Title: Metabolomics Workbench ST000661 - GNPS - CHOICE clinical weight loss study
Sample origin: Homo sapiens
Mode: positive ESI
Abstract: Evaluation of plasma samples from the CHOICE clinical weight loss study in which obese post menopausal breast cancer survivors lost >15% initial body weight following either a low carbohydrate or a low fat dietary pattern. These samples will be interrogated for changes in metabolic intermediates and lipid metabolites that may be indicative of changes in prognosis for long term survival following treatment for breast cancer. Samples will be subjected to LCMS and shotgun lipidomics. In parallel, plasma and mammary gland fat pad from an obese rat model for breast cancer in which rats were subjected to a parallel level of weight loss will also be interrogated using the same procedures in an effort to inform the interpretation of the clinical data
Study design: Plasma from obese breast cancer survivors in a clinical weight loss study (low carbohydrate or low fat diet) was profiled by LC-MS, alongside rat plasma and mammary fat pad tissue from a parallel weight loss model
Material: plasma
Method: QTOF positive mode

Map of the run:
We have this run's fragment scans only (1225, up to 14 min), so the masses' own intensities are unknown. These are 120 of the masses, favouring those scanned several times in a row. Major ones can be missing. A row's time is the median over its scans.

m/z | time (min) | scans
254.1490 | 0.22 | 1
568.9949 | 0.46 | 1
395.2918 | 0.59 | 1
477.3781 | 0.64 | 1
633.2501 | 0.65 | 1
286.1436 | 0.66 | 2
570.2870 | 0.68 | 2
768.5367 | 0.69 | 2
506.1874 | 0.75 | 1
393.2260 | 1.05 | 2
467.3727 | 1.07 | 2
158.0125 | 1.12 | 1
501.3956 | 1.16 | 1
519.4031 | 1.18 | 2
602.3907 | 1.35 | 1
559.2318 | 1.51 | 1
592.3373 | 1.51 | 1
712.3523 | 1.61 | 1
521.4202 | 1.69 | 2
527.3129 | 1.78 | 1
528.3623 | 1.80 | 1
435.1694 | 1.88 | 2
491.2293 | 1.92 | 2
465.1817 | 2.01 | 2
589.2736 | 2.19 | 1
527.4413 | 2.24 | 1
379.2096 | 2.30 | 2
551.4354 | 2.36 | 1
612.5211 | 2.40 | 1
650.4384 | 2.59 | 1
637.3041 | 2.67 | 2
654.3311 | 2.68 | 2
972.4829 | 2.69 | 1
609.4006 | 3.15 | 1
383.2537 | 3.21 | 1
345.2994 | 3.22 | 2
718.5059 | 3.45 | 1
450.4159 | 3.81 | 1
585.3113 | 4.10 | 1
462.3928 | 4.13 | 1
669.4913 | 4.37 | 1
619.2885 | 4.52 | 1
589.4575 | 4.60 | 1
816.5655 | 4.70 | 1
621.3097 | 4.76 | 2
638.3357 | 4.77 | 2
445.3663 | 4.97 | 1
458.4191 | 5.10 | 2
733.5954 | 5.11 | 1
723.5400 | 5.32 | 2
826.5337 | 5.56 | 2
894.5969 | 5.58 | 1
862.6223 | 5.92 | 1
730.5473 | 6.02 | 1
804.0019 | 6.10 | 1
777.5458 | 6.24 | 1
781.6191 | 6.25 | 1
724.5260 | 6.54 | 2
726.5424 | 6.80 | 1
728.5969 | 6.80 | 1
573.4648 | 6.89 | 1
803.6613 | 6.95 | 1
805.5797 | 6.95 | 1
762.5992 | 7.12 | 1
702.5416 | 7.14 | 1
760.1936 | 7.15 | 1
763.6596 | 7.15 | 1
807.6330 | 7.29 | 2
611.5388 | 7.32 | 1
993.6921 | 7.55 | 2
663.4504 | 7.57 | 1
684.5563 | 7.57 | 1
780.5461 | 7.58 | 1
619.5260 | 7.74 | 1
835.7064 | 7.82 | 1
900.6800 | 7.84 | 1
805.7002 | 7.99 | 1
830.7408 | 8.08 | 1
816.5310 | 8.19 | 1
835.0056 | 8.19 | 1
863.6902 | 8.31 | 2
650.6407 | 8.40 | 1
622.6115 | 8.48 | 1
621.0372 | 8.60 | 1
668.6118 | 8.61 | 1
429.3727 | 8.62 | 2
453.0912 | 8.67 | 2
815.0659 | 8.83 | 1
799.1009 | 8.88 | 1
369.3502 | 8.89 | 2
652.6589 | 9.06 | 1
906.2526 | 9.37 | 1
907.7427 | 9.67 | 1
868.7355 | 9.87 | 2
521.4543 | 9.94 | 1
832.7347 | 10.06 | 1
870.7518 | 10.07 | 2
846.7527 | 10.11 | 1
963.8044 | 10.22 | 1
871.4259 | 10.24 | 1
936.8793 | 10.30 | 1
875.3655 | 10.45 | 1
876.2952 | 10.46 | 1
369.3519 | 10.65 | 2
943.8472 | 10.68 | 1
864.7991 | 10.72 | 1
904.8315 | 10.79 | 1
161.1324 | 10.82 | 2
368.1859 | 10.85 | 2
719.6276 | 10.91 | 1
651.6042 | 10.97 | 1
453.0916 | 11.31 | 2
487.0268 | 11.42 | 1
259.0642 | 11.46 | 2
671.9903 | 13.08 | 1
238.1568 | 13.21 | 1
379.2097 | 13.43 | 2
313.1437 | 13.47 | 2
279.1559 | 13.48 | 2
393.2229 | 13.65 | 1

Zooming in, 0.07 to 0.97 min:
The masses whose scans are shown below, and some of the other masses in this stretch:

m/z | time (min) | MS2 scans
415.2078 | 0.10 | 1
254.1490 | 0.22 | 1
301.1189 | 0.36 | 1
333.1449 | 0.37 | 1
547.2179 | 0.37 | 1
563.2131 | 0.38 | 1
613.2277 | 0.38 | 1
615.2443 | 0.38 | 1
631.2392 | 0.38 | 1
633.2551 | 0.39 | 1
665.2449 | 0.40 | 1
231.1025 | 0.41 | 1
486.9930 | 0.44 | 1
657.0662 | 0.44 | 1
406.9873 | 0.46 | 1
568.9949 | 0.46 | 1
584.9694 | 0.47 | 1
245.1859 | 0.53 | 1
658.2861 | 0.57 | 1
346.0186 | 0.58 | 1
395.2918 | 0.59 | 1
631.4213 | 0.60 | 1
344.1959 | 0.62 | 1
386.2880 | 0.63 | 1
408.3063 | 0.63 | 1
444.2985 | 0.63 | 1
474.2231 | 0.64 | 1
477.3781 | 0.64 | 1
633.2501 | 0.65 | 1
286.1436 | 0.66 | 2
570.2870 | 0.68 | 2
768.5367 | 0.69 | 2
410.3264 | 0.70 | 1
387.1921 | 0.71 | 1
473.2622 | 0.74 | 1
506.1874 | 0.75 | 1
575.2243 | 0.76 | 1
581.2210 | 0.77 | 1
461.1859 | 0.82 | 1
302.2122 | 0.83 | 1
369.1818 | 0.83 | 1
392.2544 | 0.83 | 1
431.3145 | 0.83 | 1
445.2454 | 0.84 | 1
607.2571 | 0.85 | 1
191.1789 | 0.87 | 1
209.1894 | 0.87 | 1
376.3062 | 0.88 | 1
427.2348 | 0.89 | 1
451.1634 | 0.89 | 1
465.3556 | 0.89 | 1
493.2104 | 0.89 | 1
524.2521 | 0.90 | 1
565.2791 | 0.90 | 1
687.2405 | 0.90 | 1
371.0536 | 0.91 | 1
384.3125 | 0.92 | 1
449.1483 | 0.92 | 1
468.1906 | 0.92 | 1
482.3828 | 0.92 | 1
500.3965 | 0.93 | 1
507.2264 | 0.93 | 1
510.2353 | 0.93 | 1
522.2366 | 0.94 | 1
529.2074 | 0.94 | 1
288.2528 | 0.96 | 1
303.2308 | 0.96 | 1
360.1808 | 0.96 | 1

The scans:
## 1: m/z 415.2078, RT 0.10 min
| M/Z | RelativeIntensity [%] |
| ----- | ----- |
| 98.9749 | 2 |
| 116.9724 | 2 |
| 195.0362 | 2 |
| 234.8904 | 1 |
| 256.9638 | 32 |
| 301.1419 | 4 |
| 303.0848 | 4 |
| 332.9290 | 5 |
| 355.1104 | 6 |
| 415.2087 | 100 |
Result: Composition C22H32NaO6+; not identified further. This ion alone may not settle the call.

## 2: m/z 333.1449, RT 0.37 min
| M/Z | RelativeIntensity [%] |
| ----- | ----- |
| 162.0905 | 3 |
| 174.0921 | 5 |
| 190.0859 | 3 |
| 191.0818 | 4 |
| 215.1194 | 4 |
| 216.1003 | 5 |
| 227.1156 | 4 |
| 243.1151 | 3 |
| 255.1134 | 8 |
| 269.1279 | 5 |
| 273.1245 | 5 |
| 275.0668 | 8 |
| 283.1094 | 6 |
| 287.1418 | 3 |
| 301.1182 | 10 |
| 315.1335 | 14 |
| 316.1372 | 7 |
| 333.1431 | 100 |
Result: Precursor loses CH2O2 to 287.1418, C2H4O2 to 273.1245. Peaks explained: 315.1335 C17H19N2O4+, 301.1182 C16H17N2O4+, 275.0668 C13H11N2O5+. Tentative composition C17H21N2O5+. May be an in-source fragment.

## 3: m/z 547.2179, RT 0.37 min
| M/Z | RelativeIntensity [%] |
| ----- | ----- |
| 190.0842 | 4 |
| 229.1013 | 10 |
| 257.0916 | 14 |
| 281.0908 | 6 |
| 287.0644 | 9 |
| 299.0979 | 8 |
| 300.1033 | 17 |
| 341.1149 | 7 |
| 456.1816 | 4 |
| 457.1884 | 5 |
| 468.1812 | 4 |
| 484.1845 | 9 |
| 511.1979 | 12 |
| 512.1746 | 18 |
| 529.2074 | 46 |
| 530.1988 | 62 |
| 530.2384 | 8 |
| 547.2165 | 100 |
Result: Precursor loses H2O to 529.2074, 2 H2O to 511.1979. Fragment formulas: 529.2074 C29H29N4O6+, 511.1979 C29H27N4O5+, 484.1845 C28H26N3O5+, 300.1033 C20H14NO2+, 257.0916 C14H13N2O3+, 229.1013 C18H13+. C29H31N4O7+; most likely C29H30N4O7 as [M+H]+. No structure assigned.

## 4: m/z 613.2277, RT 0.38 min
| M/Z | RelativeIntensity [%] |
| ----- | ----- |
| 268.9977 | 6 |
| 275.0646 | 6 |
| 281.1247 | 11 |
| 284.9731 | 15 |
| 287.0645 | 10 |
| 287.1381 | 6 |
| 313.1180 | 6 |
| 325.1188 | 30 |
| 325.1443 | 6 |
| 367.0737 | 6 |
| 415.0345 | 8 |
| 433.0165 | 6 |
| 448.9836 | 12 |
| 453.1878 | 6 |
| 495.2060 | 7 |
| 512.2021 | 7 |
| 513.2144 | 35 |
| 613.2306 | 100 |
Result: Tentative composition C33H33N4O8+. This ion alone may not settle the call.

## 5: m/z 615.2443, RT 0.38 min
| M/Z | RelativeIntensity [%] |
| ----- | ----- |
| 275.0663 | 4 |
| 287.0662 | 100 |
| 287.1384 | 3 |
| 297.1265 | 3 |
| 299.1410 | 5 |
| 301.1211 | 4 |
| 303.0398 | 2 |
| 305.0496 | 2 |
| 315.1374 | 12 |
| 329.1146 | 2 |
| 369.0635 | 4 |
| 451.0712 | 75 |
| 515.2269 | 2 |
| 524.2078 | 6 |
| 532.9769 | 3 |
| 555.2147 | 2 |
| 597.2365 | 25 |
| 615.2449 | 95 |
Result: Precursor loses H2O to 597.2365. C33H35N4O8+; most likely C33H34N4O8 as [M+H]+. No structure assigned. This scan alone may not settle the call.

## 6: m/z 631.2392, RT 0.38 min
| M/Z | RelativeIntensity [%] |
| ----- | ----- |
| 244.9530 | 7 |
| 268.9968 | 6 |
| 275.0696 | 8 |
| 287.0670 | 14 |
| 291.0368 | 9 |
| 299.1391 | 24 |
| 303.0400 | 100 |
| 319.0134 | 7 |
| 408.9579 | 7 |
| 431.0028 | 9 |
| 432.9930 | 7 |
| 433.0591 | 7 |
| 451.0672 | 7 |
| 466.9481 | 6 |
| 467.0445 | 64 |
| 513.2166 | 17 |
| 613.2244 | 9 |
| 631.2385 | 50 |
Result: C33H35N4O9+; most likely C33H34N4O9 as [M+H]+. No structure assigned. Likely class: Tetrapyrroles and derivatives. This scan alone may not settle the call.

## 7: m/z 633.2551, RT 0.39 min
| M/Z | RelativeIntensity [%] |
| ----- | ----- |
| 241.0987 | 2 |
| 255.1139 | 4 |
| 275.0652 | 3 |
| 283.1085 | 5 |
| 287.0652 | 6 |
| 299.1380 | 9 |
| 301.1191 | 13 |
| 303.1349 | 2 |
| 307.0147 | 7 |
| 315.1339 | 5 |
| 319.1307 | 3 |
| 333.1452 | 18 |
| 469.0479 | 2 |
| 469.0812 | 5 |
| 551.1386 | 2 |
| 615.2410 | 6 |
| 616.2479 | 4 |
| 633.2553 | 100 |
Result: Peaks explained: 333.1452 C17H21N2O5+, 301.1191 C16H17N2O4+, 299.1380 C17H19N2O3+, 287.0652 C14H11N2O5+. C33H37N4O9+; most likely C33H36N4O9 as [M+H]+. No structure assigned.

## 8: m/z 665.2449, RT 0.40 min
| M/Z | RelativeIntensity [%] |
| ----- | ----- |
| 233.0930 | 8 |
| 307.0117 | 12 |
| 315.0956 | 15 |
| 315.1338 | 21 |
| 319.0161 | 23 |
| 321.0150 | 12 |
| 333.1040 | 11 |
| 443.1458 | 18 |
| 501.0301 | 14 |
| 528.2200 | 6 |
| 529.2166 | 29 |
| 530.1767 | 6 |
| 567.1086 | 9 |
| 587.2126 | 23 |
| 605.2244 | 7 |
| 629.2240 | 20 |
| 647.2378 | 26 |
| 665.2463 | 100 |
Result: Precursor loses H2O to 647.2378, 2 H2O to 629.2240, C2H4O2 to 605.2244. No formula scored well. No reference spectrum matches.

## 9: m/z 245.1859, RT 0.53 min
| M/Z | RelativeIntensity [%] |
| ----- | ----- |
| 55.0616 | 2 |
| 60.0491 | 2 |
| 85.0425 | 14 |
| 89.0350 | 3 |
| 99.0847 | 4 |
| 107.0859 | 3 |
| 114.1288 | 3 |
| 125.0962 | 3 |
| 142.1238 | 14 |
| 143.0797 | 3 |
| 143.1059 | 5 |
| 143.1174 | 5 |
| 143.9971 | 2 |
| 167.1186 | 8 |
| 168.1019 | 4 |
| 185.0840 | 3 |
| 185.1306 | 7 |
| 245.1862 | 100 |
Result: Assigned ions: 167.1186 C9H15N2O+, 143.1174 C7H15N2O+, 143.1059 C8H15O2+, 142.1238 C8H16NO+. Tentative composition C12H25N2O3+.

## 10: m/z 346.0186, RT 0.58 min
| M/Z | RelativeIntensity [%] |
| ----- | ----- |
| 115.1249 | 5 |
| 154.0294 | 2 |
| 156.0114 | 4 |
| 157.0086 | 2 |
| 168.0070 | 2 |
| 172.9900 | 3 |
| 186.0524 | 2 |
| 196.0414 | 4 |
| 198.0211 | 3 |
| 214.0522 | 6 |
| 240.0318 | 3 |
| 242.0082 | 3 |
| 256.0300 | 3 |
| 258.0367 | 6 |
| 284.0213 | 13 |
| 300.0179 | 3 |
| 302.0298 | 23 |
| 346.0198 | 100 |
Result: Likely metal adduct ion.

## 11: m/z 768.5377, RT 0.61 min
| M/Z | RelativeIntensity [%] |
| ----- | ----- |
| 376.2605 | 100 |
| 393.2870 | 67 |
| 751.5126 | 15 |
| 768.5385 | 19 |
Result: Precursor loses NH3 to 751.5126. Tentative composition C42H70N7O6+. This ion alone may not settle the call.

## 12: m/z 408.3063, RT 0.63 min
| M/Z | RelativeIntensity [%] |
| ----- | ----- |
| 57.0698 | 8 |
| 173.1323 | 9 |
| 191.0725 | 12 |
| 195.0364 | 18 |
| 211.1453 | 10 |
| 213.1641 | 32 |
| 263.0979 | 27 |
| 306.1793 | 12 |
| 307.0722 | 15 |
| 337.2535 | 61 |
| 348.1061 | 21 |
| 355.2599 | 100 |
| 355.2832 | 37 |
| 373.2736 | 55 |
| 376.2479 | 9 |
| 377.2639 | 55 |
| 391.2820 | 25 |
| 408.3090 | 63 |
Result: Precursor loses NH3 to 391.2820. Low-mass fragments fit 173.1323 C13H17+, 57.0698 C4H9+. No formula scored well. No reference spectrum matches.

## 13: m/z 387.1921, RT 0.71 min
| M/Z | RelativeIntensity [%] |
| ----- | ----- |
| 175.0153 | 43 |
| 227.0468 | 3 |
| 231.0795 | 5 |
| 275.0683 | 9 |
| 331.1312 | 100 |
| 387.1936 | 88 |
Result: Precursor loses C4H8 to 331.1312. Tentative formulas, best first: C19H32O6P+, score 0.56; C24H28NaO3+, score 0.09. If C19H32O6P+: peaks explained: 331.1312 C15H24O6P+, 175.0153 C6H8O4P+. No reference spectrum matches.

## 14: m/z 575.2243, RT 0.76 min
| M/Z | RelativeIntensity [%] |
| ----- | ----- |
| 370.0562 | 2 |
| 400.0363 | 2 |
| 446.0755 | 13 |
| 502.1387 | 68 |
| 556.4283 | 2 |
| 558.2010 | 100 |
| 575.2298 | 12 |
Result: Precursor loses NH3 to 558.2010. Tentative formulas, best first: C32H32N4NaO5+, score 0.25; C28H36ClN4O7+, score 0.09. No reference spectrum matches.

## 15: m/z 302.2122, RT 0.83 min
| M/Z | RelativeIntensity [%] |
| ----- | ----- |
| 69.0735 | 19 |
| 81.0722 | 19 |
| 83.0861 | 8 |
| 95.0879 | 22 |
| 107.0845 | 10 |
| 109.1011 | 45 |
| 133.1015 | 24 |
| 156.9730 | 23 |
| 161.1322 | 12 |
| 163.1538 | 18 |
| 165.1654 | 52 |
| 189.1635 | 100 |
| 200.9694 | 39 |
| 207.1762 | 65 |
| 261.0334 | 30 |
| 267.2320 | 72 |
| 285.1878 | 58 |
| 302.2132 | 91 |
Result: Precursor loses NH3 to 285.1878. Low-mass fragments fit 161.1322 C12H17+, 133.1015 C10H13+, 109.1011 C8H13+, 83.0861 C6H11+. No formula scored well. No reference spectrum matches.

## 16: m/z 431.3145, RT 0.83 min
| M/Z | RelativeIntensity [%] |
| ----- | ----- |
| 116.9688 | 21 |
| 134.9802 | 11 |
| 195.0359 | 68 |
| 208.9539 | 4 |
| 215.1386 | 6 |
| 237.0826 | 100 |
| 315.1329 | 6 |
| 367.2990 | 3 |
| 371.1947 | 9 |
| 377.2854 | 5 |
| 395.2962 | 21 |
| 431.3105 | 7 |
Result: Precursor loses 2 H2O to 395.2962. Assigned ions: 395.2962 C27H39O2+, 377.2854 C27H37O+. Tentative composition C27H43O4+. Some main peaks are unassigned, so the spectrum may be mixed.

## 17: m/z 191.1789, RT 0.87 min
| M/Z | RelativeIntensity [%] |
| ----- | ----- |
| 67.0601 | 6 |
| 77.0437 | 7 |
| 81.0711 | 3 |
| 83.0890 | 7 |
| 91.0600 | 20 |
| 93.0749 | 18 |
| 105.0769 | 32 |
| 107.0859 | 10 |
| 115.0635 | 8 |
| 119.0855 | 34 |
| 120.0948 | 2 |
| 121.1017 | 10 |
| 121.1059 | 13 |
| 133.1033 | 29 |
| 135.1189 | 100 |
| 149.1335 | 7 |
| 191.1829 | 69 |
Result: Low-mass fragments fit 149.1335 C11H17+, 121.1017 C9H13+, 119.0855 C9H11+, 107.0859 C8H11+. No formula scored well. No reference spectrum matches.

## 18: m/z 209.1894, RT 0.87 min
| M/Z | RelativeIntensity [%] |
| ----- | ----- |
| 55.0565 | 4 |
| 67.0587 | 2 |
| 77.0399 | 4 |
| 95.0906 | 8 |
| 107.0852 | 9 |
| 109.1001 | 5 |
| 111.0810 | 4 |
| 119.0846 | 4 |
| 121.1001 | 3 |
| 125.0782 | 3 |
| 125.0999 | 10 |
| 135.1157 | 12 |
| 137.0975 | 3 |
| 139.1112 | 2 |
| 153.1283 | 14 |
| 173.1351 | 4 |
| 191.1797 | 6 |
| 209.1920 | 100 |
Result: Precursor loses H2O to 191.1797, C4H8 to 153.1283. Low-mass fragments fit 153.1283 C10H17O+, 111.0810 C7H11O+, 107.0852 C8H11+. No formula scored well. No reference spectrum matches.

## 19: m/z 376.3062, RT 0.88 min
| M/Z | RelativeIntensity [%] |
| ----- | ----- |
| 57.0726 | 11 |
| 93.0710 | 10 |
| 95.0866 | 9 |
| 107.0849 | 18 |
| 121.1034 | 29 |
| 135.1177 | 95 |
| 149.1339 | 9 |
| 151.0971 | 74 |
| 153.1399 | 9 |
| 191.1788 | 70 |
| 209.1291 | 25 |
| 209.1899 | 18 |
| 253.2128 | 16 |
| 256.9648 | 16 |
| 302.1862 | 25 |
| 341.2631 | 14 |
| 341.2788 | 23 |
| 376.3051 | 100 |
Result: Low-mass fragments fit 135.1177 C10H15+, 107.0849 C8H11+. Tentative formulas, best first: C20H42NO5+, score 0.16. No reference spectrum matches.

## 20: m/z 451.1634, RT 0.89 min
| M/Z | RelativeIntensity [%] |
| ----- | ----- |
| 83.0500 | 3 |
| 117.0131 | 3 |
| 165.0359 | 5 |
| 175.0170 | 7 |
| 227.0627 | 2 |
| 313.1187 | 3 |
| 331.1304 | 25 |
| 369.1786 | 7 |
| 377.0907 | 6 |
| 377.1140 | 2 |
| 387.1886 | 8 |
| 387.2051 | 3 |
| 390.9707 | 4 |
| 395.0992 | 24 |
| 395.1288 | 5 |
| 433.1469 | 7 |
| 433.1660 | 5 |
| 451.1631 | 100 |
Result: Low-mass fragments fit 83.0500 C5H7O+. No formula scored well. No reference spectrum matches.

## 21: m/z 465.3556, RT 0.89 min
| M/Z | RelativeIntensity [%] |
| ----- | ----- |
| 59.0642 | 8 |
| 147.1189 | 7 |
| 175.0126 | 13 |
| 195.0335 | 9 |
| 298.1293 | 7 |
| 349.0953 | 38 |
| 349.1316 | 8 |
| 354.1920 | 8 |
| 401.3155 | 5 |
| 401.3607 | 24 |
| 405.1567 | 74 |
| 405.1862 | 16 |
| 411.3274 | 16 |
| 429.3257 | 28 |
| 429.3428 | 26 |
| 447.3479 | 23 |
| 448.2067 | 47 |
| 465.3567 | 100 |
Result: Precursor loses H2O to 447.3479, 3 H2O to 411.3274. No formula scored well. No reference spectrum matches.

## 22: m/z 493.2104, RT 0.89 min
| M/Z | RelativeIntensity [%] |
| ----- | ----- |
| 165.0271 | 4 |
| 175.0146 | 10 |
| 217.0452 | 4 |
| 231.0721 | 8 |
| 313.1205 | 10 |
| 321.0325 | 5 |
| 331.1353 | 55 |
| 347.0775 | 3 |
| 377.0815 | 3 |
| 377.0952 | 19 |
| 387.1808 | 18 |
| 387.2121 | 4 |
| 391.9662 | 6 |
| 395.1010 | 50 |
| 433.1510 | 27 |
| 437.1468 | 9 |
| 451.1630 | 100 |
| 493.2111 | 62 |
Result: Tentative composition C22H39O8P2+. This ion alone may not settle the call.

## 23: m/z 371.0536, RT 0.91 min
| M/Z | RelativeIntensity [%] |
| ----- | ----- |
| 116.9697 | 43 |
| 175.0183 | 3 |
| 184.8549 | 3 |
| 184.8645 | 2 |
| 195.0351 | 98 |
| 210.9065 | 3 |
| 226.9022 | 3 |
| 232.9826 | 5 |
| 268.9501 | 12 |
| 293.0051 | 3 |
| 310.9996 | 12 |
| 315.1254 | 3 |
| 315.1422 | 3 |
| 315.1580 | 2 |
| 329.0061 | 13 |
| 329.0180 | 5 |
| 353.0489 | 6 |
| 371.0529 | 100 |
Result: Likely metal adduct ion.

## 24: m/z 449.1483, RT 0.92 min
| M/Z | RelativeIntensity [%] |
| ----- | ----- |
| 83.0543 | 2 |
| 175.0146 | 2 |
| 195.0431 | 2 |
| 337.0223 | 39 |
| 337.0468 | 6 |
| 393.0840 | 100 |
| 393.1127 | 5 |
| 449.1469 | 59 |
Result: Tentative composition C19H31O8P2+. This scan alone may not settle the call.

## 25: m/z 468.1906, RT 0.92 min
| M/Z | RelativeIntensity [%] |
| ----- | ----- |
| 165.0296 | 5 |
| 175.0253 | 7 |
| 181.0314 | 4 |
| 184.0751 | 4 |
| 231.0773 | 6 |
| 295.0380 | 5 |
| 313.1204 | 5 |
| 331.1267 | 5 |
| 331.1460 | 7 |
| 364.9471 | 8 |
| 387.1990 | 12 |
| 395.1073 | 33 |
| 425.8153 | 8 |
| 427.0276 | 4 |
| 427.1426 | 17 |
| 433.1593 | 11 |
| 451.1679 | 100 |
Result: Tentative formulas, best first: C22H28F2N3O6+, score 0.15. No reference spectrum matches.

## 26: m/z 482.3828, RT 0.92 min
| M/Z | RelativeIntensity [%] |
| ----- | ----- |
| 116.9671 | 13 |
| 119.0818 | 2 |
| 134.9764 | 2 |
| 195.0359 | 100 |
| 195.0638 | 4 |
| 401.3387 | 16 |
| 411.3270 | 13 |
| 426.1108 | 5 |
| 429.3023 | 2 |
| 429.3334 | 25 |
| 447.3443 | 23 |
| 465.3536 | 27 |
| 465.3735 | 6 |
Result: Composition C28H52NO5+; not identified further. This scan alone may not settle the call.

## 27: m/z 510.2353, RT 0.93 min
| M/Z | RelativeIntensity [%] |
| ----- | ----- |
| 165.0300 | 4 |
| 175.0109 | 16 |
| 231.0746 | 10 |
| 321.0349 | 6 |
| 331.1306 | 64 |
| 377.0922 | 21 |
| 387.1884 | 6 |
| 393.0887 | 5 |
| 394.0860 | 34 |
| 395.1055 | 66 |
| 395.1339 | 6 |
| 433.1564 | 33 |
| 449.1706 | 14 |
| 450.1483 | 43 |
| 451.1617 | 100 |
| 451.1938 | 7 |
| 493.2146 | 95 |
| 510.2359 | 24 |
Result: Precursor loses C3H9N to 451.1617. Tentative composition C22H42NO8P2+. This scan alone may not settle the call.

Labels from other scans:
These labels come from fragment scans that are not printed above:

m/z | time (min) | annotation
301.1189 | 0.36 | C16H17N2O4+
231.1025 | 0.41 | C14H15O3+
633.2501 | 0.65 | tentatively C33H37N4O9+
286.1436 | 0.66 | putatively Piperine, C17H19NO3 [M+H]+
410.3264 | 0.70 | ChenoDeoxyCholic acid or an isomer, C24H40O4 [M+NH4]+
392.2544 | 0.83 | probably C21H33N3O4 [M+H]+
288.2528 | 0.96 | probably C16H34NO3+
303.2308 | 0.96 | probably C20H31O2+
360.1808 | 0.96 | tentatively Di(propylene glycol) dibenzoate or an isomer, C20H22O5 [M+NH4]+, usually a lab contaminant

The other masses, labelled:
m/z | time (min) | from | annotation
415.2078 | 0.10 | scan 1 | probably C22H32NaO6+
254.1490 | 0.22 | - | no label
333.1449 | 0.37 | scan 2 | tentatively C17H21N2O5+
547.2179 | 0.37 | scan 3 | probably C29H30N4O7 [M+H]+
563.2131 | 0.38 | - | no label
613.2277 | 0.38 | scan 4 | tentatively C33H33N4O8+
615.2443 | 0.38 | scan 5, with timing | probably [M+H-H2O]+ of the molecule that gives 633.2551 (C33H36N4O9)
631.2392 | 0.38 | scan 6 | probably C33H34N4O9 [M+H]+
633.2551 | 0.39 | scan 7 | probably C33H36N4O9 [M+H]+
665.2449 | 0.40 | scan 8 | no label
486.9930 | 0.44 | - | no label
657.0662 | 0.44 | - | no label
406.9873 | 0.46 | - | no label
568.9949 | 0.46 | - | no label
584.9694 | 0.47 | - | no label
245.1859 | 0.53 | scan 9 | tentatively C12H25N2O3+
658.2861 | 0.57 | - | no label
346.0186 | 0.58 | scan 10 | probably a metal adduct ion
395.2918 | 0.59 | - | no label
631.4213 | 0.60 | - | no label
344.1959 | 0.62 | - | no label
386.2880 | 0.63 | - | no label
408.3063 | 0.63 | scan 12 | no label
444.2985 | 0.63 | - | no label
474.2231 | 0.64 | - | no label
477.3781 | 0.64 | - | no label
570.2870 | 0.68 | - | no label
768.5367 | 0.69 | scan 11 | tentatively C42H70N7O6+
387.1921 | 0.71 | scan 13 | no label
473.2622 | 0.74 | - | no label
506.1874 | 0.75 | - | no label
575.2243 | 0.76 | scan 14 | no label
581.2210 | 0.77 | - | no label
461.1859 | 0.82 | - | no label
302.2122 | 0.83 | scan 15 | no label
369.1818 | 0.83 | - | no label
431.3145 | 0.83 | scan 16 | tentatively C27H43O4+ (the spectrum may be mixed)
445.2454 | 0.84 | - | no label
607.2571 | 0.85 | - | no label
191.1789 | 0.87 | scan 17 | no label
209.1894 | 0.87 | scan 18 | no label
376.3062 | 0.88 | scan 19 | no label
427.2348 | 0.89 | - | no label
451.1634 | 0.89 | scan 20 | no label
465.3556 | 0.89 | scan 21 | no label
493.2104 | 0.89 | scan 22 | tentatively C22H39O8P2+
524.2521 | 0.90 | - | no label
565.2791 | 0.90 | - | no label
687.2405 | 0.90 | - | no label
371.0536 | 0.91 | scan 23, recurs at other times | probably a metal adduct ion (perhaps background, or a peak's tail)
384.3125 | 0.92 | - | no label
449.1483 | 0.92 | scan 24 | tentatively C19H31O8P2+
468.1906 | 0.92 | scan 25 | no label
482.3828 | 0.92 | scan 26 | probably C28H52NO5+
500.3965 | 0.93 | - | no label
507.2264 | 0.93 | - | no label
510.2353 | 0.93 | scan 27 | tentatively C22H42NO8P2+
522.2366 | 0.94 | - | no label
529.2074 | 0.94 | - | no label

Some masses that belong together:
- At 0.39 min, 2 masses probably come from one molecule, C33H36N4O9: 633.2551 [M+H]+ and 615.2443 [M+H-H2O]+.